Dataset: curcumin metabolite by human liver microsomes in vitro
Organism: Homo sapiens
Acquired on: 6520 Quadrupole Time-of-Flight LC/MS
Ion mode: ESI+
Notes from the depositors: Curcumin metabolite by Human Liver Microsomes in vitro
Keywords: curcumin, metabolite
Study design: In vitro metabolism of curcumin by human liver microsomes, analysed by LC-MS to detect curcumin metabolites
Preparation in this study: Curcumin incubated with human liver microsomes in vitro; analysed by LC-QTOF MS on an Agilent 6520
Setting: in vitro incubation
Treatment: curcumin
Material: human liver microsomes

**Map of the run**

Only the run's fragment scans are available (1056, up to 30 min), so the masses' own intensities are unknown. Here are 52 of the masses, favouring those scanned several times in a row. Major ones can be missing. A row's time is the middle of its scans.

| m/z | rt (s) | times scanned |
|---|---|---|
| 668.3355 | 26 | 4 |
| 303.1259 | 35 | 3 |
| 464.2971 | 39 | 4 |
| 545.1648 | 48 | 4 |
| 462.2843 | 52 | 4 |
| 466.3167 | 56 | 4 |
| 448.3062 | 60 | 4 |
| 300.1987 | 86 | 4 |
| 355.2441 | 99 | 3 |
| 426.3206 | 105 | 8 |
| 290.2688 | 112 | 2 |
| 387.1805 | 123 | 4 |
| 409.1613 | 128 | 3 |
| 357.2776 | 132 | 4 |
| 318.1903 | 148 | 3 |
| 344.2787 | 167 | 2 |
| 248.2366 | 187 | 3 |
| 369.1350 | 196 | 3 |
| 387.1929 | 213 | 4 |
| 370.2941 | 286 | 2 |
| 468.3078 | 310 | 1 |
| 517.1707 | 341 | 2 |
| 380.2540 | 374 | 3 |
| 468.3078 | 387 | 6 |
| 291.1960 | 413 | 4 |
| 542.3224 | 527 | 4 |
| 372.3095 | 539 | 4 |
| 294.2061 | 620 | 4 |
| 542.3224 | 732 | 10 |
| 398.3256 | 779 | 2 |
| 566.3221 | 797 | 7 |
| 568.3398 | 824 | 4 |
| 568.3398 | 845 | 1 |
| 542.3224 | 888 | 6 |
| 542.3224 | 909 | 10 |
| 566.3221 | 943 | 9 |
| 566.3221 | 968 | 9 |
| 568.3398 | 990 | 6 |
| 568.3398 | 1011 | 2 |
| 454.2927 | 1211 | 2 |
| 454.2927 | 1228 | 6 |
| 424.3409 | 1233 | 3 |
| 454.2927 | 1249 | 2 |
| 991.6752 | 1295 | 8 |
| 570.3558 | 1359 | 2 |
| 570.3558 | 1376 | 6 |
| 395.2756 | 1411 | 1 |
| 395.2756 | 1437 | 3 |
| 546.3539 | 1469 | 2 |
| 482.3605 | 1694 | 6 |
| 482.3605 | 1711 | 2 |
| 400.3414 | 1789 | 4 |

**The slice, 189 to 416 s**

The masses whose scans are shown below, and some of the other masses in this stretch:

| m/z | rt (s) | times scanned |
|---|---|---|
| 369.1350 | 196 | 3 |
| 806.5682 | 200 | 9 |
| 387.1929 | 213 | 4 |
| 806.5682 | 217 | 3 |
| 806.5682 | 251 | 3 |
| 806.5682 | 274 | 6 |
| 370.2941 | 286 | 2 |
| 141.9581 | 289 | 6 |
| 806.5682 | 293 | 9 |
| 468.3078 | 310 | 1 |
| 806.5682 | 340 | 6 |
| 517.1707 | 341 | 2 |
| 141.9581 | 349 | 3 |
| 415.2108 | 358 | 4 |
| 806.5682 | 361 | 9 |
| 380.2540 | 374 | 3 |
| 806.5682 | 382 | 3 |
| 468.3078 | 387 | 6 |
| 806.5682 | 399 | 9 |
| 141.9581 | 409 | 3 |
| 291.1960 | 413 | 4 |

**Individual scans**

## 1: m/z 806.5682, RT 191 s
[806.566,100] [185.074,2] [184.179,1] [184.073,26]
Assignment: C46H81NO8P+; most likely C46H80NO8P as [M+H]+. No structure assigned. Confidence 0.90. Class: Glycerophospholipids.

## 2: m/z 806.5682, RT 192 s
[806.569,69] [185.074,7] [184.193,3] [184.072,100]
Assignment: PC 38:6, C46H80NO8P, [M+H]+; phosphatidylcholine by its class-specific fragments.

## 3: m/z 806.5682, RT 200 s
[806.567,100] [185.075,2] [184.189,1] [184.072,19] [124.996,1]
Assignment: C46H81NO8P+; most likely C46H80NO8P as [M+H]+. No structure assigned. Confidence 0.94. Class: Glycerophospholipids.

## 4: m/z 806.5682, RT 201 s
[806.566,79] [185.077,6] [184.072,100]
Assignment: C46H81NO8P+; most likely C46H80NO8P as [M+H]+. No structure assigned. Confidence 0.92. Class: Glycerophospholipids.

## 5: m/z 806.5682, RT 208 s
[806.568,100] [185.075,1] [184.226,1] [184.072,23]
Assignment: C46H81NO8P+; most likely C46H80NO8P as [M+H]+. No structure assigned. Confidence 0.92.

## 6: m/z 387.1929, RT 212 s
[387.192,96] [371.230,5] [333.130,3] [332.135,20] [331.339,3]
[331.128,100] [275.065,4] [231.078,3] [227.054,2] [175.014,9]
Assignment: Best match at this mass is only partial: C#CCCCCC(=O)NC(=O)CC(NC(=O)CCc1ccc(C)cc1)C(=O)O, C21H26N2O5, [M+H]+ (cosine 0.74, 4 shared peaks). Candidate ion formulas, none certain: C21H27N2O5+, score 0.11. Neutral losses: C4H8 to 331.128.

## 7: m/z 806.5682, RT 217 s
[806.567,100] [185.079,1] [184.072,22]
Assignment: Probably PC 38:6, C46H80NO8P, as [M+H]+. A better scan would help confirm this. Confidence 0.76.

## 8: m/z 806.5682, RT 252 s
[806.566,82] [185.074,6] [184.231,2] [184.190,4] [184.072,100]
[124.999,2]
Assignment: [M+H]+ of PC 38:6, C46H80NO8P (rule-based lipid annotation).

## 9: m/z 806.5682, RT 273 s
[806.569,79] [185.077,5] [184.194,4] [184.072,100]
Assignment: PC 38:6, C46H80NO8P, [M+H]+; phosphatidylcholine by its class-specific fragments.

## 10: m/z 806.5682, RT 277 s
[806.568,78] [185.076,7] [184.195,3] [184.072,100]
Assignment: Level 3: PC 38:6 | C46H80NO8P | [M+H]+. Sum composition; the individual chains are not resolved.

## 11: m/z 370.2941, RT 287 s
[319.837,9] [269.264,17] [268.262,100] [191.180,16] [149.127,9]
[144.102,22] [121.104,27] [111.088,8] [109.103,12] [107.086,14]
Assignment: Tentative composition C21H40NO4+. Confidence 0.72.
Assigned peaks: 107.086: C8H11+; 144.102: C7H14NO2+; 191.180: C14H23+; 268.262: C17H34NO+

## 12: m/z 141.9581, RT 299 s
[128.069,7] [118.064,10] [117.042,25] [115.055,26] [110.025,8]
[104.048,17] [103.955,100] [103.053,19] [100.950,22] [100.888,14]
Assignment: Likely inorganic or metal-containing ion. A better scan would help confirm this. Confidence 0.78.

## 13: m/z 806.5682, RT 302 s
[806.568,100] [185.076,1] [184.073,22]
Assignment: Probably PC 38:6, C46H80NO8P, as [M+H]+. A better scan would help confirm this. Confidence 0.77.

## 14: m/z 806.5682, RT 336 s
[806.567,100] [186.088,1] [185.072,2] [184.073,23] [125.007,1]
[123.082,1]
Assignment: phosphatidylcholine; PC 38:6; C46H80NO8P; [M+H]+.

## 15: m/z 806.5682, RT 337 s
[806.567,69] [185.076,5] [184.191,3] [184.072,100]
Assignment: Lipid: PC 38:6 (C46H80NO8P, [M+H]+).

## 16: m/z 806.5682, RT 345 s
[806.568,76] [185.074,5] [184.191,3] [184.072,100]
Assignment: Lipid: PC 38:6 (C46H80NO8P, [M+H]+). Sum composition; the individual chains are not resolved.

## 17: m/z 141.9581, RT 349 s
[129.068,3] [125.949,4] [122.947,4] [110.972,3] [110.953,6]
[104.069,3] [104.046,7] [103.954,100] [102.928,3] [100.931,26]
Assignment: Likely inorganic or metal-containing ion. Confidence 0.80.

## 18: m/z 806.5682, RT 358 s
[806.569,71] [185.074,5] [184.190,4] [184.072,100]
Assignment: Fragments are those of a phosphatidylcholine. Mass fits PC 38:6, C46H80NO8P, as [M+H]+. Only the total of carbons and double bonds is known.

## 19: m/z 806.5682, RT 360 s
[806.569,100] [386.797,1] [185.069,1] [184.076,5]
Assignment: C46H81NO8P+; most likely C46H80NO8P as [M+H]+. No structure assigned. Confidence 0.90. Class: Glycerophospholipids.

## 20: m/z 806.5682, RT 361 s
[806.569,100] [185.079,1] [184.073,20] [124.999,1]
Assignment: C46H81NO8P+; most likely C46H80NO8P as [M+H]+. No structure assigned. Confidence 0.94. Class: Glycerophospholipids.

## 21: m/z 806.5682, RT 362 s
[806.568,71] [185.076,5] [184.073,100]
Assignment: The ion is C46H81NO8P+. Confidence 0.97. Class: Glycerophospholipids.

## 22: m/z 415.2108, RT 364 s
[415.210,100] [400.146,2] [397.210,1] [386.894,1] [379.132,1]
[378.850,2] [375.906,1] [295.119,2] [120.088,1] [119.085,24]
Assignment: Tentative composition C24H31O6+. Confidence 0.66.
Assigned peaks: 119.085: C9H11+; 415.210: C24H31O6+ precursor

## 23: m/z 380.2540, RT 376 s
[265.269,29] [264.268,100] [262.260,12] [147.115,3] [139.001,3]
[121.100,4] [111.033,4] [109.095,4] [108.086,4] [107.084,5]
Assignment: Tentative composition C18H39NO5P+.

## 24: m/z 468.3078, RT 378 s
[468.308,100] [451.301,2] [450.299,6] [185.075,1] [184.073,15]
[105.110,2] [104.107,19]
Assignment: Level 3: LPC 14:0 | C22H46NO7P | [M+H]+.
Assigned peaks: 104.107: C5H14NO+; 450.299: C22H45NO6P+ (H2O lost); 468.308: C22H47NO7P+ precursor

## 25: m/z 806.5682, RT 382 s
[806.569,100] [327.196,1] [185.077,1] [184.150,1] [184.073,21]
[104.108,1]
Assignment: Level 3: PC 38:6 | C46H80NO8P | [M+H]+.

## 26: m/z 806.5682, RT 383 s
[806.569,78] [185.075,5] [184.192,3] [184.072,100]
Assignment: PC 38:6, C46H80NO8P, [M+H]+; phosphatidylcholine by its class-specific fragments.

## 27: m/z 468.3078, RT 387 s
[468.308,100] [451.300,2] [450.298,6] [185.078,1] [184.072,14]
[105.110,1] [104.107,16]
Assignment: Fragments are those of a lysophosphatidylcholine. Mass fits LPC 14:0, C22H46NO7P, as [M+H]+.
Assigned peaks: 104.107: C5H14NO+; 450.298: C22H45NO6P+ (H2O lost); 468.308: C22H47NO7P+ precursor

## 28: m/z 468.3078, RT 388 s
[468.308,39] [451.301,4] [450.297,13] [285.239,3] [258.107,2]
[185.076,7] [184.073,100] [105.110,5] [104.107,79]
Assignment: lysophosphatidylcholine; LPC 14:0; C22H46NO7P; [M+H]+.
Assigned peaks: 104.107: C5H14NO+; 450.297: C22H45NO6P+ (H2O lost); 468.308: C22H47NO7P+ precursor

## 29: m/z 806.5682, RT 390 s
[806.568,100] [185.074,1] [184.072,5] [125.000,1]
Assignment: C46H81NO8P+; most likely C46H80NO8P as [M+H]+. No structure assigned. Confidence 0.94. Class: Glycerophospholipids.
Assigned peaks: 125.000: C2H6O4P+; 806.568: C46H81NO8P+ precursor

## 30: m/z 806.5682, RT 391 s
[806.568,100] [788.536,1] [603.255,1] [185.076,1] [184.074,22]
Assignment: The ion is C46H81NO8P+. Confidence 0.96. Class: Glycerophospholipids.

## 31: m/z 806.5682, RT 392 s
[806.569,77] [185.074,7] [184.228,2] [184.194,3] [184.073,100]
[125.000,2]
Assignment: [M+H]+ of PC 38:6, C46H80NO8P (rule-based lipid annotation).

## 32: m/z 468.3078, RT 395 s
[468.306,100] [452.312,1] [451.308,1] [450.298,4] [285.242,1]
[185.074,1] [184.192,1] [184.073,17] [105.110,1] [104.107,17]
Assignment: Lipid: LPC 14:0 (C22H46NO7P, [M+H]+).
Assigned peaks: 104.107: C5H14NO+; 450.298: C22H45NO6P+ (H2O lost); 468.306: C22H47NO7P+ precursor

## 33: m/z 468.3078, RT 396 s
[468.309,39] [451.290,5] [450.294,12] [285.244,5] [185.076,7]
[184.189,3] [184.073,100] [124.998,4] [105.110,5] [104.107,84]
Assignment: Lipid: LPC 14:0 (C22H46NO7P, [M+H]+).
Assigned peaks: 104.107: C5H14NO+; 450.294: C22H45NO6P+ (H2O lost); 468.309: C22H47NO7P+ precursor

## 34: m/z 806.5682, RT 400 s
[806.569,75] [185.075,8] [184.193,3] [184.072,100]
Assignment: PC 38:6, C46H80NO8P, [M+H]+; phosphatidylcholine by its class-specific fragments.

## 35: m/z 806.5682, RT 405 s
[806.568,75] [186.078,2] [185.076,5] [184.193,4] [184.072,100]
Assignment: Fragments are those of a phosphatidylcholine. Mass fits PC 38:6, C46H80NO8P, as [M+H]+.

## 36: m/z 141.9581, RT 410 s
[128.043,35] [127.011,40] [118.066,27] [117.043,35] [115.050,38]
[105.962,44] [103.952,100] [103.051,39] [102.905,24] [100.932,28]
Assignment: Likely inorganic or metal-containing ion. A better scan would help confirm this. Confidence 0.78.

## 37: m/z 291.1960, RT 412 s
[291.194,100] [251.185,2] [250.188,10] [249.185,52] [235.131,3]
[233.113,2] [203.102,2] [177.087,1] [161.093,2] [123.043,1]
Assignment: C18H27O3+; most likely C18H26O3 as [M+H]+. No structure assigned. Confidence 0.90.
Structure candidates for C18H26O3 [M+H]+, most likely first: Octinoxate, CCCCC(CC)COC(=O)C=Cc1ccc(OC)cc1 (0.28); COc1cc(C)c(OC(C)=O)c2c1C(C)CCC2C(C)C (0.07); something else (0.65)
Assigned peaks: 249.185: C16H25O2+ (C2H2O lost); 291.194: C18H27O3+ precursor

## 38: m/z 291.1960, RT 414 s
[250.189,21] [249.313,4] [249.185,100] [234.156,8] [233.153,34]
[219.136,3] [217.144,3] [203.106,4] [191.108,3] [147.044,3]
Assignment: C18H27O3+; most likely C18H26O3 as [M+H]+. No structure assigned. A better scan would help confirm this. Confidence 0.84.
Structure candidates for C18H26O3 [M+H]+, most likely first: Octinoxate, CCCCC(CC)COC(=O)C=Cc1ccc(OC)cc1 (0.25); COc1cc(C)c(OC(C)=O)c2c1C(C)CCC2C(C)C (0.06); something else (0.69)
Assigned peaks: 203.106: C13H15O2+ (C5H12O lost); 233.153: C15H21O2+ (C3H6O lost); 249.185: C16H25O2+ (C2H2O lost)

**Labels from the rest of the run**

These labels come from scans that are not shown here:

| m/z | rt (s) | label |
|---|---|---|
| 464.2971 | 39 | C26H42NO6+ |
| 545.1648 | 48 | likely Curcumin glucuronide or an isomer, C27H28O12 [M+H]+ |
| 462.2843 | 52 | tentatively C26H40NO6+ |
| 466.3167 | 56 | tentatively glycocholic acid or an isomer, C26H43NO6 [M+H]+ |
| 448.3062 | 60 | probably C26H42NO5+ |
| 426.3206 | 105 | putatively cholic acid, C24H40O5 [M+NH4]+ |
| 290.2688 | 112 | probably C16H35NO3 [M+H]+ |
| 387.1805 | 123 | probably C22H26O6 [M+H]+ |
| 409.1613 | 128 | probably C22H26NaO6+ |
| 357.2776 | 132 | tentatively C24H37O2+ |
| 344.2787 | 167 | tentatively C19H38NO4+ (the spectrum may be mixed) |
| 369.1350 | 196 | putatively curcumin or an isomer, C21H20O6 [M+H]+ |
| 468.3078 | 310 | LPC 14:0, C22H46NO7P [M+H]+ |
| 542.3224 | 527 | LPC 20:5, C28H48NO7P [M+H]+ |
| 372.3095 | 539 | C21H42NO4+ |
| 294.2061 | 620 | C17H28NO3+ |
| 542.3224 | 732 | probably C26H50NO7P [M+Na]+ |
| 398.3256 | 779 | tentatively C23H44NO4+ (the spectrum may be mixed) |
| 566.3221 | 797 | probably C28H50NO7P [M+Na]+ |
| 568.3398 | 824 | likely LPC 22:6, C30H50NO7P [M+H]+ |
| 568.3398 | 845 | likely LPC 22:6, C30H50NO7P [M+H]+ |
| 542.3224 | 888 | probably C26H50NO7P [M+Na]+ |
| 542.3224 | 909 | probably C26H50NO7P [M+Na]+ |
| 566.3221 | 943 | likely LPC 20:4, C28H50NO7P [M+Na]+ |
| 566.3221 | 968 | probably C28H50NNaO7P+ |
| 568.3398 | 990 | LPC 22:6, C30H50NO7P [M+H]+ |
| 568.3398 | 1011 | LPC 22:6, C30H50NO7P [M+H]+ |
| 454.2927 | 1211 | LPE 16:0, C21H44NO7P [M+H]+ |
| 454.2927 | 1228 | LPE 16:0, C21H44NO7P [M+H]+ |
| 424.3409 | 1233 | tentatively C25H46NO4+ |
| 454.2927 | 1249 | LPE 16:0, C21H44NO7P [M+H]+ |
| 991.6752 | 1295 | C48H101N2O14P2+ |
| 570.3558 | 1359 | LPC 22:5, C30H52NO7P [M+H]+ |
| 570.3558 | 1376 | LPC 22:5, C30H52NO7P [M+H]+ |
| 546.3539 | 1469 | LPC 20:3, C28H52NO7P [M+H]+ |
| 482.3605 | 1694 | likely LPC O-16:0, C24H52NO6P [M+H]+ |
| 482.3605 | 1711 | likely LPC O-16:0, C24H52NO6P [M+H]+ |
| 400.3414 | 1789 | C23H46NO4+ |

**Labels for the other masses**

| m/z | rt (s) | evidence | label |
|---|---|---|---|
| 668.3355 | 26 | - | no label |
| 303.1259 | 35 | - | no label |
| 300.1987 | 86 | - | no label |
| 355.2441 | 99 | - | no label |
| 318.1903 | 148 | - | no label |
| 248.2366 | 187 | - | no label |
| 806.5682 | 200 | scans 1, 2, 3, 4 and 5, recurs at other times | PC 38:6, C46H80NO8P [M+H]+ (perhaps background, or a peak's tail) |
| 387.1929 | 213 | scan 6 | no label |
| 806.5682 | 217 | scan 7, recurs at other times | likely PC 38:6, C46H80NO8P [M+H]+ (perhaps background, or a peak's tail) |
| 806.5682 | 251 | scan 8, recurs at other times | PC 38:6, C46H80NO8P [M+H]+ (perhaps background, or a peak's tail) |
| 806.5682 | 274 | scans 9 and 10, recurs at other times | PC 38:6, C46H80NO8P [M+H]+ (perhaps background, or a peak's tail) |
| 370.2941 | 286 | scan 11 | tentatively C21H40NO4+ |
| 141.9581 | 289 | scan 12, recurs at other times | probably an inorganic or metal-containing ion (perhaps background, or a peak's tail) |
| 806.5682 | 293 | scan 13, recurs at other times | likely PC 38:6, C46H80NO8P [M+H]+ (perhaps background, or a peak's tail) |
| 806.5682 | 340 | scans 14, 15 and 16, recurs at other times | PC 38:6, C46H80NO8P [M+H]+ (perhaps background, or a peak's tail) |
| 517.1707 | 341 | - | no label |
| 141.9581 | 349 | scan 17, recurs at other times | probably an inorganic or metal-containing ion (perhaps background, or a peak's tail) |
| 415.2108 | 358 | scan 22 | tentatively C24H31O6+ |
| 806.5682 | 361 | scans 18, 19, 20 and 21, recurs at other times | PC 38:6, C46H80NO8P [M+H]+ (perhaps background, or a peak's tail) |
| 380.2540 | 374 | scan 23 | tentatively C18H39NO5P+ |
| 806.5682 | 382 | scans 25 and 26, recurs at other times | PC 38:6, C46H80NO8P [M+H]+ (perhaps background, or a peak's tail) |
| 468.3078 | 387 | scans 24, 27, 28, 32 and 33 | LPC 14:0, C22H46NO7P [M+H]+ |
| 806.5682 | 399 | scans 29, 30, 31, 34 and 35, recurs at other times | PC 38:6, C46H80NO8P [M+H]+ (perhaps background, or a peak's tail) |
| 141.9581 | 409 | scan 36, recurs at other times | probably an inorganic or metal-containing ion (perhaps background, or a peak's tail) |
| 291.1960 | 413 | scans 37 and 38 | probably C18H26O3 [M+H]+ |
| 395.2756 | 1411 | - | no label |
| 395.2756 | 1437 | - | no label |